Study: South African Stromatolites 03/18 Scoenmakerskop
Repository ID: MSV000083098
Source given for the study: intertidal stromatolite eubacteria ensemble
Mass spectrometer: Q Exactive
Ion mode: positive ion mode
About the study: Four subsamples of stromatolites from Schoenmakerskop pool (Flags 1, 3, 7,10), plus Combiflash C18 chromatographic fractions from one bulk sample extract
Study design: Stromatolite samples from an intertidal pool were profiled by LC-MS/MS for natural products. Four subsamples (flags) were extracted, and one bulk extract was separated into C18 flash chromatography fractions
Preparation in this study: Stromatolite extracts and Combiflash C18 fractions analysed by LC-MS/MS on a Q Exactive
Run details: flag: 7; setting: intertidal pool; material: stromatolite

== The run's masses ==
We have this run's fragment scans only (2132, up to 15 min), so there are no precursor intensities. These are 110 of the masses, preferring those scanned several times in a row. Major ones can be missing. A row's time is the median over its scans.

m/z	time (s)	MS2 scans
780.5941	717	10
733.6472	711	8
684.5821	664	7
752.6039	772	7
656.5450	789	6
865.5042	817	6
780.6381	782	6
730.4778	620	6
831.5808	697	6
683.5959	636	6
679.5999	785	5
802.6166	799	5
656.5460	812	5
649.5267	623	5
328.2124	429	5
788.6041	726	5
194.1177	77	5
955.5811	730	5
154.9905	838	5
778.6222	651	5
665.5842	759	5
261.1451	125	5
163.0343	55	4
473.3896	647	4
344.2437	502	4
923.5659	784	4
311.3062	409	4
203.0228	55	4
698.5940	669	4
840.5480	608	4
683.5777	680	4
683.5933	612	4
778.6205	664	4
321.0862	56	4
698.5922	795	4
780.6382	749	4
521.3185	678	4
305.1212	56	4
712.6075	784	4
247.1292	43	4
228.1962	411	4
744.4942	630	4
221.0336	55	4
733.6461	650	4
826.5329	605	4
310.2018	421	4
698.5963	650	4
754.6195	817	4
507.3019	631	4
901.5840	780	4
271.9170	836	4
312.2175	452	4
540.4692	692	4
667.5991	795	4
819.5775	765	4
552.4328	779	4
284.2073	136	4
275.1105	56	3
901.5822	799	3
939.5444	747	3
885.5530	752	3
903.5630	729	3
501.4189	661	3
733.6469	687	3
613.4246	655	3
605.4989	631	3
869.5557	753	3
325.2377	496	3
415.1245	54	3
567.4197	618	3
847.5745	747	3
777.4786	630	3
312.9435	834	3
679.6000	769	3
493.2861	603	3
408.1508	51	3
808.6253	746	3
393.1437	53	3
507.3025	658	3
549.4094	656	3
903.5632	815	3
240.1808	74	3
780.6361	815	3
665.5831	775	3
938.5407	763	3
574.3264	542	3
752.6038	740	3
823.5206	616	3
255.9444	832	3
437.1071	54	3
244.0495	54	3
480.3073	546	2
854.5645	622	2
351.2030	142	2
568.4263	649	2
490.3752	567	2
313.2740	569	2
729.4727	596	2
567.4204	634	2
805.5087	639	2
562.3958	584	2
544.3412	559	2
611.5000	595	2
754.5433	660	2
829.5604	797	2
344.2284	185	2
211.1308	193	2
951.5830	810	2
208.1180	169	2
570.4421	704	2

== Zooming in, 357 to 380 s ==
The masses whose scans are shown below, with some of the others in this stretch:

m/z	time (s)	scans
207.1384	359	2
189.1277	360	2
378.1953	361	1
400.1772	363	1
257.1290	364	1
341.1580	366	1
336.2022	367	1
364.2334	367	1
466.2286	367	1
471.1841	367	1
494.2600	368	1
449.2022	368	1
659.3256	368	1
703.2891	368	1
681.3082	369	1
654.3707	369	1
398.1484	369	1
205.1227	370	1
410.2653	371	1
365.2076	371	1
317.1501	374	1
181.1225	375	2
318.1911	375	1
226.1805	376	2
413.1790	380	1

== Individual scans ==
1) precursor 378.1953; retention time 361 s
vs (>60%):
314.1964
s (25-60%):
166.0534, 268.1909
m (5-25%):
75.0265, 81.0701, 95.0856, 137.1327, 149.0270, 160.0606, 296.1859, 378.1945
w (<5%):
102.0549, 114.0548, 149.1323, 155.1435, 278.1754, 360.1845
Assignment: Ion C17H32NO6S+, likely [M+H]+ of C17H31NO6S; structure open.
Peaks: m/z 378.1945 precursor; m/z 360.1845 C17H30NO5S+ loss of H2O; m/z 314.1964 C16H28NO5+ loss of CH4OS; m/z 296.1859 C16H26NO4+; m/z 278.1754 C16H24NO3+; m/z 268.1909 C15H26NO3+; m/z 166.0534 C5H12NO3S+; m/z 160.0606 C6H10NO4+; m/z 155.1435 C10H19O+; m/z 149.1323 C11H17+; m/z 149.0270 C5H9O3S+; m/z 137.1327 C10H17+; m/z 114.0548 C5H8NO2+; m/z 102.0549 C4H8NO2+; m/z 95.0856 C7H11+; m/z 81.0701 C6H9+; m/z 75.0265 C3H7S+

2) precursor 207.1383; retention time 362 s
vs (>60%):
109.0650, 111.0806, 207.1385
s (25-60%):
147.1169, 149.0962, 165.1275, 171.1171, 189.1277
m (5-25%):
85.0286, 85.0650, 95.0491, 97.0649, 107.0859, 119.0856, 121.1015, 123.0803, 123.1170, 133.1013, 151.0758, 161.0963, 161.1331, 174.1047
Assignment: Ion formula C13H19O2+; adduct and structure open.
Peaks: m/z 207.1385 precursor; m/z 189.1277 C13H17O+ loss of H2O; m/z 174.1047 C12H14O+•; m/z 171.1171 C13H15+ loss of 2 H2O; m/z 165.1275 C11H17O+ loss of C2H2O; m/z 161.1331 C12H17+ loss of CH2O2; m/z 161.0963 C11H13O+ loss of C2H6O; m/z 151.0758 C9H11O2+ loss of C4H8; m/z 149.0962 C10H13O+ loss of C3H6O; m/z 147.1169 C11H15+ loss of C2H4O2; m/z 133.1013 C10H13+ loss of C3H6O2; m/z 123.1170 C9H15+ loss of C4H4O2; m/z 123.0803 C8H11O+ loss of C5H8O; m/z 121.1015 C9H13+ loss of C4H6O2; m/z 119.0856 C9H11+ loss of C4H8O2; m/z 111.0806 C7H11O+ loss of C6H8O; m/z 109.0650 C7H9O+ loss of C6H10O; m/z 107.0859 C8H11+; m/z 97.0649 C6H9O+; m/z 95.0491 C6H7O+; m/z 85.0650 C5H9O+; m/z 85.0286 C4H5O2+
Possible structures for C13H18O2 [M+H]+ (probability): 4-Oxo-b-ionone, CC(=O)C=CC1=C(C)C(=O)CCC1(C)C 0.06; CC1=CCC2(O1)C(C)=CC(=O)CC2(C)C 0.04; 3,5,5-trimethyl-4-[(E)-3-oxobut-1-enyl]cyclohex-3-en-1-one, CC(=O)C=CC1=C(C)CC(=O)CC1(C)C 0.04; something else 0.86

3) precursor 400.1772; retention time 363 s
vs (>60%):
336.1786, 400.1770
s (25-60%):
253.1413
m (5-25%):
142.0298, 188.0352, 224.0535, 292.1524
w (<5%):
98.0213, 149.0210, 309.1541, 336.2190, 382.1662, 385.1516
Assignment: Comes out with scan 1, and together they fit one molecule, C17H31NO6S, as [M+H]+ there and [M+Na]+ here. So this ion is probably C17H31NNaO6S+.
Peaks: m/z 400.1770 precursor; m/z 382.1662 C17H29NNaO5S+ loss of H2O; m/z 336.1786 C16H27NNaO5+ loss of CH4OS; m/z 292.1524 C14H23NNaO4+; m/z 253.1413 C12H22NaO4+; m/z 224.0535 C8H11NNaO5+; m/z 149.0210 C6H6NaO3+; m/z 98.0213 C2H5NNaO2+

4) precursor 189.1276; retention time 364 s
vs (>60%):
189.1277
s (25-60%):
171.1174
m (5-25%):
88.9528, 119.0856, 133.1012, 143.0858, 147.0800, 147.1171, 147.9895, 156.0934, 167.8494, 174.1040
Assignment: Ion C13H17O+, likely [M+H]+ of C13H16O; structure open.
Peaks: m/z 189.1277 precursor; m/z 174.1040 C12H14O+•; m/z 171.1174 C13H15+ loss of H2O; m/z 156.0934 C12H12+•; m/z 147.1171 C11H15+ loss of C2H2O; m/z 147.0800 C10H11O+ loss of C3H6; m/z 143.0858 C11H11+ loss of C2H6O; m/z 133.1012 C10H13+ loss of C3H4O; m/z 119.0856 C9H11+ loss of C4H6O

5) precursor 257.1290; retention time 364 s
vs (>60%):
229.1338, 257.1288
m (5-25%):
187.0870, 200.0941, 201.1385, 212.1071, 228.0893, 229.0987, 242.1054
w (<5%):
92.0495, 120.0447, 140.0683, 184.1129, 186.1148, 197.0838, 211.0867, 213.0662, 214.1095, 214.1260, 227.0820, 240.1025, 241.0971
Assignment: Ion formula C15H17N2O2+; adduct and structure open.
Peaks: m/z 257.1288 precursor; m/z 242.1054 C14H14N2O2+•; m/z 241.0971 C14H13N2O2+ loss of CH4; m/z 240.1025 C15H14NO2+ loss of NH3; m/z 229.1338 C14H17N2O+ loss of CO; m/z 228.0893 C13H12N2O2+•; m/z 227.0820 C13H11N2O2+ loss of C2H6; m/z 213.0662 C12H9N2O2+ loss of C3H8; m/z 212.1071 C14H14NO+ loss of CH3NO; m/z 211.0867 C13H11N2O+ loss of C2H6O; m/z 201.1385 C13H17N2+ loss of C2O2; m/z 187.0870 C11H11N2O+ loss of C4H6O; m/z 184.1129 C13H14N+ loss of C2H3NO2

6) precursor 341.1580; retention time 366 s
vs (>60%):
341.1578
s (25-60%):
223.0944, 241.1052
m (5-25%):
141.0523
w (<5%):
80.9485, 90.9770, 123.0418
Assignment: Ion C15H26NaO7+, likely [M+Na]+ of C15H26O7; structure open.
Peaks: m/z 341.1578 precursor; m/z 241.1052 C10H18NaO5+; m/z 223.0944 C10H16NaO4+; m/z 141.0523 C5H10NaO3+; m/z 123.0418 C5H8NaO2+

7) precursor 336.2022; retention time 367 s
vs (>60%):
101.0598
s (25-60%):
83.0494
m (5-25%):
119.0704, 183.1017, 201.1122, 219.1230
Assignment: Comes out with scan 6, and together they fit one molecule, C15H26O7, as [M+Na]+ there and [M+NH4]+ here. So this ion is probably C15H30NO7+.
Peaks: m/z 219.1230 C10H19O5+; m/z 201.1122 C10H17O4+; m/z 183.1017 C10H15O3+; m/z 119.0704 C5H11O3+; m/z 101.0598 C5H9O2+; m/z 83.0494 C5H7O+

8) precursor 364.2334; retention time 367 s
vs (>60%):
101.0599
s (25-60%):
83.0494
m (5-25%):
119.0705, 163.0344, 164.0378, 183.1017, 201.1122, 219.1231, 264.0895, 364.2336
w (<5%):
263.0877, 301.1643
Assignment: Tentative composition C17H34NO7+.
Peaks: m/z 364.2336 precursor; m/z 301.1643 C15H25O6+; m/z 219.1231 C10H19O5+; m/z 201.1122 C10H17O4+; m/z 183.1017 C10H15O3+; m/z 119.0705 C5H11O3+; m/z 101.0599 C5H9O2+; m/z 83.0494 C5H7O+

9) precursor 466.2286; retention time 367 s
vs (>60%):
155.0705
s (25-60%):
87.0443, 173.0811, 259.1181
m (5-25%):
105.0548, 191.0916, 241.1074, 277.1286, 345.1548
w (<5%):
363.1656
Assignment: Tentatively CC(O)CC(=O)OC(C)CC(=O)OC(C)CC(=O)OC(C)CC(=O)OC(C)CC(=O)O or a related isomer (C20H32O11, [M+NH4]+). Likely class: Carboxylic acids and derivatives.
Peaks: m/z 363.1656 C16H27O9+; m/z 345.1548 C16H25O8+; m/z 277.1286 C12H21O7+; m/z 259.1181 C12H19O6+; m/z 241.1074 C12H17O5+; m/z 191.0916 C8H15O5+; m/z 173.0811 C8H13O4+; m/z 155.0705 C8H11O3+; m/z 105.0548 C4H9O3+; m/z 87.0443 C4H7O2+
Possible structures for C20H32O11 [M+NH4]+ (probability): CC(O)CC(=O)OC(C)CC(=O)OC(C)CC(=O)OC(C)CC(=O)OC(C)CC(=O)O 0.43; something else 0.57

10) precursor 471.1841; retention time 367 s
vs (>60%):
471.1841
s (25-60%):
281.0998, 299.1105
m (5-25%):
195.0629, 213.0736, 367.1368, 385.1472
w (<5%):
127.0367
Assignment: Appears at about the same time as scan 9, and the two masses fit one molecule, C20H32O11, as [M+NH4]+ there and [M+Na]+ here. Tentatively CC(O)CC(=O)OC(C)CC(=O)OC(C)CC(=O)OC(C)CC(=O)OC(C)CC(=O)O or a related isomer (C20H32O11, [M+Na]+). Likely class: Carboxylic acids and derivatives.
Peaks: m/z 471.1841 precursor; m/z 385.1472 C16H26NaO9+ loss of C4H6O2; m/z 367.1368 C16H24NaO8+; m/z 299.1105 C12H20NaO7+; m/z 281.0998 C12H18NaO6+; m/z 213.0736 C8H14NaO5+; m/z 195.0629 C8H12NaO4+
Possible structures for C20H32O11 [M+Na]+ (probability): CC(O)CC(=O)OC(C)CC(=O)OC(C)CC(=O)OC(C)CC(=O)OC(C)CC(=O)O 0.46; something else 0.54

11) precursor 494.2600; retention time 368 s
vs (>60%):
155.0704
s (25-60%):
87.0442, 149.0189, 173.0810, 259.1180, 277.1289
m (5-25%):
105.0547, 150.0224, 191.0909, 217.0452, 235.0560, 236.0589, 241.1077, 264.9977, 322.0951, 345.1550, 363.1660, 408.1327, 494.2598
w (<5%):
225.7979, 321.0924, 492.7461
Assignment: Ion C22H40NO11+, likely [M+NH4]+ of C22H36O11; structure open.
Peaks: m/z 494.2598 precursor; m/z 363.1660 C16H27O9+; m/z 345.1550 C16H25O8+; m/z 277.1289 C12H21O7+; m/z 259.1180 C12H19O6+; m/z 241.1077 C12H17O5+; m/z 191.0909 C8H15O5+; m/z 173.0810 C8H13O4+; m/z 155.0704 C8H11O3+; m/z 105.0547 C4H9O3+; m/z 87.0442 C4H7O2+
Possible structures for C22H36O11 [M+NH4]+ (probability): CCOC(=O)CC(C)OC(=O)CC(C)OC(=O)CC(C)OC(=O)CC(C)OC(=O)CC(C)O (in silico) 0.13; something else 0.87

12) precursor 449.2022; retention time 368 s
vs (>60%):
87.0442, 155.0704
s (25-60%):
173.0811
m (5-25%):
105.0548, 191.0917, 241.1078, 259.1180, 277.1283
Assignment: Appears at about the same time as scan 9, and together they fit one molecule, C20H32O11, as [M+NH4]+ there and [M+H]+ here. The ion is then C20H33O11+.
Peaks: m/z 277.1283 C12H21O7+; m/z 259.1180 C12H19O6+; m/z 241.1078 C12H17O5+; m/z 191.0917 C8H15O5+; m/z 173.0811 C8H13O4+; m/z 155.0704 C8H11O3+; m/z 105.0548 C4H9O3+; m/z 87.0442 C4H7O2+

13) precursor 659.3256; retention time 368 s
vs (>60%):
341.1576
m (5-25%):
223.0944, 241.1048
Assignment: Appears at about the same time as scan 6, and together they fit one molecule, C15H26O7, as [M+Na]+ there and [2M+Na]+ here. So this ion is probably C30H52NaO14+.
Peaks: m/z 341.1576 C15H26NaO7+; m/z 241.1048 C10H18NaO5+; m/z 223.0944 C10H16NaO4+

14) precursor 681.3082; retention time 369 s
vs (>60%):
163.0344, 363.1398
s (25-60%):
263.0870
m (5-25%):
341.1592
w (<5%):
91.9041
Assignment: Candidate ion formulas, none certain: C29H49N2O16+ 0.36.

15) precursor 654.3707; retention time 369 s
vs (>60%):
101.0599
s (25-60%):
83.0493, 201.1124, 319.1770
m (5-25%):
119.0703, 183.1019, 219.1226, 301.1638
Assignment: Tentative composition C30H56NO14+. This ion alone may not settle the call.
Peaks: m/z 319.1770 C18H25NO4+•; m/z 301.1638 C15H25O6+; m/z 219.1226 C10H19O5+; m/z 201.1124 C10H17O4+; m/z 183.1019 C10H15O3+; m/z 119.0703 C5H11O3+; m/z 101.0599 C5H9O2+; m/z 83.0493 C5H7O+

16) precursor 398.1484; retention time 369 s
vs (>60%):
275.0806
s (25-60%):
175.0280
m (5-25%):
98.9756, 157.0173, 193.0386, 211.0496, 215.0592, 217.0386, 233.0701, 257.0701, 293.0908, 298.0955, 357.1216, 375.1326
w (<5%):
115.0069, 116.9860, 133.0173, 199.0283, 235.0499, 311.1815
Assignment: Likely metal adduct ion.

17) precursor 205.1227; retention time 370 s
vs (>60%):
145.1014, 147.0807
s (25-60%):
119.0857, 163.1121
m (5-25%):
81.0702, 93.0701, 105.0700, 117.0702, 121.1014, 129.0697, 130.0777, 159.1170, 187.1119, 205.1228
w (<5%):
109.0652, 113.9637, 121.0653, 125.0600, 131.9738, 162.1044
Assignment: Ion formula C13H17O2+; adduct and structure open.
Peaks: m/z 205.1228 precursor; m/z 187.1119 C13H15O+ loss of H2O; m/z 163.1121 C11H15O+ loss of C2H2O; m/z 159.1170 C12H15+ loss of CH2O2; m/z 147.0807 C10H11O+ loss of C3H6O; m/z 145.1014 C11H13+ loss of C2H4O2; m/z 129.0697 C10H9+ loss of C3H8O2; m/z 121.1014 C9H13+ loss of C4H4O2; m/z 119.0857 C9H11+ loss of C4H6O2; m/z 117.0702 C9H9+ loss of C4H8O2; m/z 109.0652 C7H9O+ loss of C6H8O; m/z 105.0700 C8H9+; m/z 93.0701 C7H9+; m/z 81.0702 C6H9+

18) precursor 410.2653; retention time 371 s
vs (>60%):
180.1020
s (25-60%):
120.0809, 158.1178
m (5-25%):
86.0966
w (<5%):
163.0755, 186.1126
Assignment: Tentative composition C21H36N3O5+. Likely class: Carboxylic acids and derivatives.
Peaks: m/z 186.1126 C9H16NO3+; m/z 180.1020 C10H14NO2+; m/z 158.1178 C8H16NO2+; m/z 120.0809 C8H10N+; m/z 86.0966 C5H12N+
Possible structures for C21H32N2O5 [M+NH4]+ (probability): COC(=O)C(Cc1ccccc1)NC(=O)C(CC(C)C)NC(=O)OC(C)(C)C 0.14; COC(=O)C(Cc1ccccc1)NC(=O)C(CC(C)C)NC(=O)C(O)C(C)C (in silico) 0.05; something else 0.81

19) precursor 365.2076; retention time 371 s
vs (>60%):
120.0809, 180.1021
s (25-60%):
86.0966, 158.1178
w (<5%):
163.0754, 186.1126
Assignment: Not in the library, but it fragments like 3-amino-4-((1-methoxy-1-oxo-3-phenylpropan-2-yl)amino)-2-oxobutanoic acid pentanoyl chloride (CCCCC(=O)NC(CNC(Cc1ccccc1)C(=O)OC)C(=O)C(=O)O) offset by -13.9793 = +H2 -O. 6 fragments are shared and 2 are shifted. So [M+H]+ of C19H28N2O5. Reads as a carbonyl reduced to CH2. The link is tentative.
Peaks: m/z 186.1126 C9H16NO3+; m/z 180.1021 C10H14NO2+; m/z 163.0754 C10H11O2+; m/z 158.1178 C8H16NO2+; m/z 120.0809 C8H10N+

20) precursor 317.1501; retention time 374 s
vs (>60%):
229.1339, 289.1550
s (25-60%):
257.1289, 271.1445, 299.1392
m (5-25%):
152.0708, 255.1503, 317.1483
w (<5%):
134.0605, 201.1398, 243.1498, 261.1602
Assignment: Ion C17H21N2O4+, likely [M+H]+ of C17H20N2O4; structure open. Likely class: Tetrapyrroles and derivatives.
Peaks: m/z 317.1483 precursor; m/z 299.1392 C17H19N2O3+ loss of H2O; m/z 289.1550 C16H21N2O3+ loss of CO; m/z 271.1445 C16H19N2O2+ loss of CH2O2; m/z 257.1289 C15H17N2O2+ loss of C2H4O2; m/z 255.1503 C16H19N2O+ loss of CH2O3; m/z 243.1498 C15H19N2O+ loss of C2H2O3; m/z 229.1339 C14H17N2O+ loss of C3H4O3; m/z 152.0708 C8H10NO2+; m/z 134.0605 C8H8NO+
Possible structures for C17H20N2O4 [M+H]+ (probability): CCC1=C(C)C(=O)NC1=Cc1[nH]c(C=O)c(CCC(=O)O)c1C (in silico) 0.11; CCC1=C(C)C(=Cc2[nH]c(C=O)c(CCC(=O)O)c2C)NC1=O (in silico) 0.05; something else 0.84

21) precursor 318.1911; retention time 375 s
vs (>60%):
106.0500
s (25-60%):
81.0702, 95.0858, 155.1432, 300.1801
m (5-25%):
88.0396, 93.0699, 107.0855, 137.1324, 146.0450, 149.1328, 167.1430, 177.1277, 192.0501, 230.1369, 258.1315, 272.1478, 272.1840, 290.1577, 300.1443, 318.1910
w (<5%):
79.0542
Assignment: Ion C15H28NO6+, likely [M+H]+ of C15H27NO6; structure open. Likely class: Carboxylic acids and derivatives.
Peaks: m/z 318.1910 precursor; m/z 300.1801 C15H26NO5+ loss of H2O; m/z 192.0501 C6H10NO6+; m/z 177.1277 C12H17O+; m/z 167.1430 C11H19O+; m/z 155.1432 C10H19O+; m/z 149.1328 C11H17+; m/z 146.0450 C5H8NO4+; m/z 137.1324 C10H17+; m/z 107.0855 C8H11+; m/z 106.0500 C3H8NO3+; m/z 95.0858 C7H11+; m/z 93.0699 C7H9+; m/z 88.0396 C3H6NO2+; m/z 81.0702 C6H9+; m/z 79.0542 C6H7+

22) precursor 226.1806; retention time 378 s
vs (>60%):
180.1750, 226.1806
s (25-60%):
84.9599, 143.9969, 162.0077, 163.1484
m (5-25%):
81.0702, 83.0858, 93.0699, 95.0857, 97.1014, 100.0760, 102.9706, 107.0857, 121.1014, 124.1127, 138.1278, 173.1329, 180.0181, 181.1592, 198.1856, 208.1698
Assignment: Tentative composition C13H24NO2+.
Peaks: m/z 226.1806 precursor; m/z 208.1698 C13H22NO+ loss of H2O; m/z 198.1856 C12H24NO+ loss of CO; m/z 181.1592 C12H21O+ loss of CH3NO; m/z 180.1750 C12H22N+ loss of CH2O2; m/z 173.1329 C13H17+ loss of 2 H2O + NH3; m/z 163.1484 C12H19+ loss of CH5NO2; m/z 138.1278 C9H16N+ loss of C4H8O2; m/z 124.1127 C8H14N+; m/z 121.1014 C9H13+; m/z 107.0857 C8H11+; m/z 100.0760 C5H10NO+; m/z 97.1014 C7H13+; m/z 95.0857 C7H11+; m/z 93.0699 C7H9+; m/z 83.0858 C6H11+; m/z 81.0702 C6H9+

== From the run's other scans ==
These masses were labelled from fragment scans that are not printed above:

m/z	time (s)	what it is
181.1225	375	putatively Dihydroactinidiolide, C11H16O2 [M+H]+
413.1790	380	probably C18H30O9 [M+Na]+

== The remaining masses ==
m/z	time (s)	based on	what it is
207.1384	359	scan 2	C13H19O2+
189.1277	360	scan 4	probably C13H16O [M+H]+
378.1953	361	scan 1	probably C17H31NO6S [M+H]+
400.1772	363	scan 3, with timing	probably [M+Na]+ of the molecule that gives 378.1953 (C17H31NO6S)
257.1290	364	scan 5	C15H17N2O2+
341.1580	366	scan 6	probably C15H26O7 [M+Na]+
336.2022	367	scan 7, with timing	probably [M+NH4]+ of the molecule that gives 341.1580 (C15H26O7)
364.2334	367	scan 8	tentatively C17H34NO7+
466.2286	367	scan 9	tentatively CC(O)CC(=O)OC(C)CC(=O)OC(C)CC(=O)OC(C)CC(=O)OC(C)CC(=O)O or an isomer, C20H32O11 [M+NH4]+
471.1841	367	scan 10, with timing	probably [M+Na]+ of the molecule that gives 466.2286 (C20H32O11)
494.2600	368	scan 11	probably C22H36O11 [M+NH4]+
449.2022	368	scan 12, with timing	probably [M+H]+ of the molecule that gives 466.2286 (C20H32O11)
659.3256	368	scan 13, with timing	probably [2M+Na]+ of the molecule that gives 341.1580 (C15H26O7)
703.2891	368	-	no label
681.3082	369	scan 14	no label
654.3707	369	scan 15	tentatively C30H56NO14+
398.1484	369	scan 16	probably a metal adduct ion
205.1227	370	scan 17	C13H17O2+
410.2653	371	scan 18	tentatively C21H36N3O5+
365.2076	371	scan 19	probably C19H28N2O5 [M+H]+
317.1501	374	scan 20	probably C17H20N2O4 [M+H]+
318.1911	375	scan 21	probably C15H27NO6 [M+H]+
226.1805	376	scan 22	tentatively C13H24NO2+

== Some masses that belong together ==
- At 361 s, 2 masses probably come from one molecule, C17H31NO6S: 378.1953 [M+H]+ and 400.1772 [M+Na]+.
- At 366 s, 3 masses probably come from one molecule, C15H26O7: 341.1580 [M+Na]+, 336.2022 [M+NH4]+ and 659.3256 [2M+Na]+.
- At 367 s, 3 masses probably come from one molecule, tentatively CC(O)CC(=O)OC(C)CC(=O)OC(C)CC(=O)OC(C)CC(=O)OC(C)CC(=O)O or an isomer (C20H32O11): 466.2286 [M+NH4]+, 449.2022 [M+H]+ and 471.1841 [M+Na]+.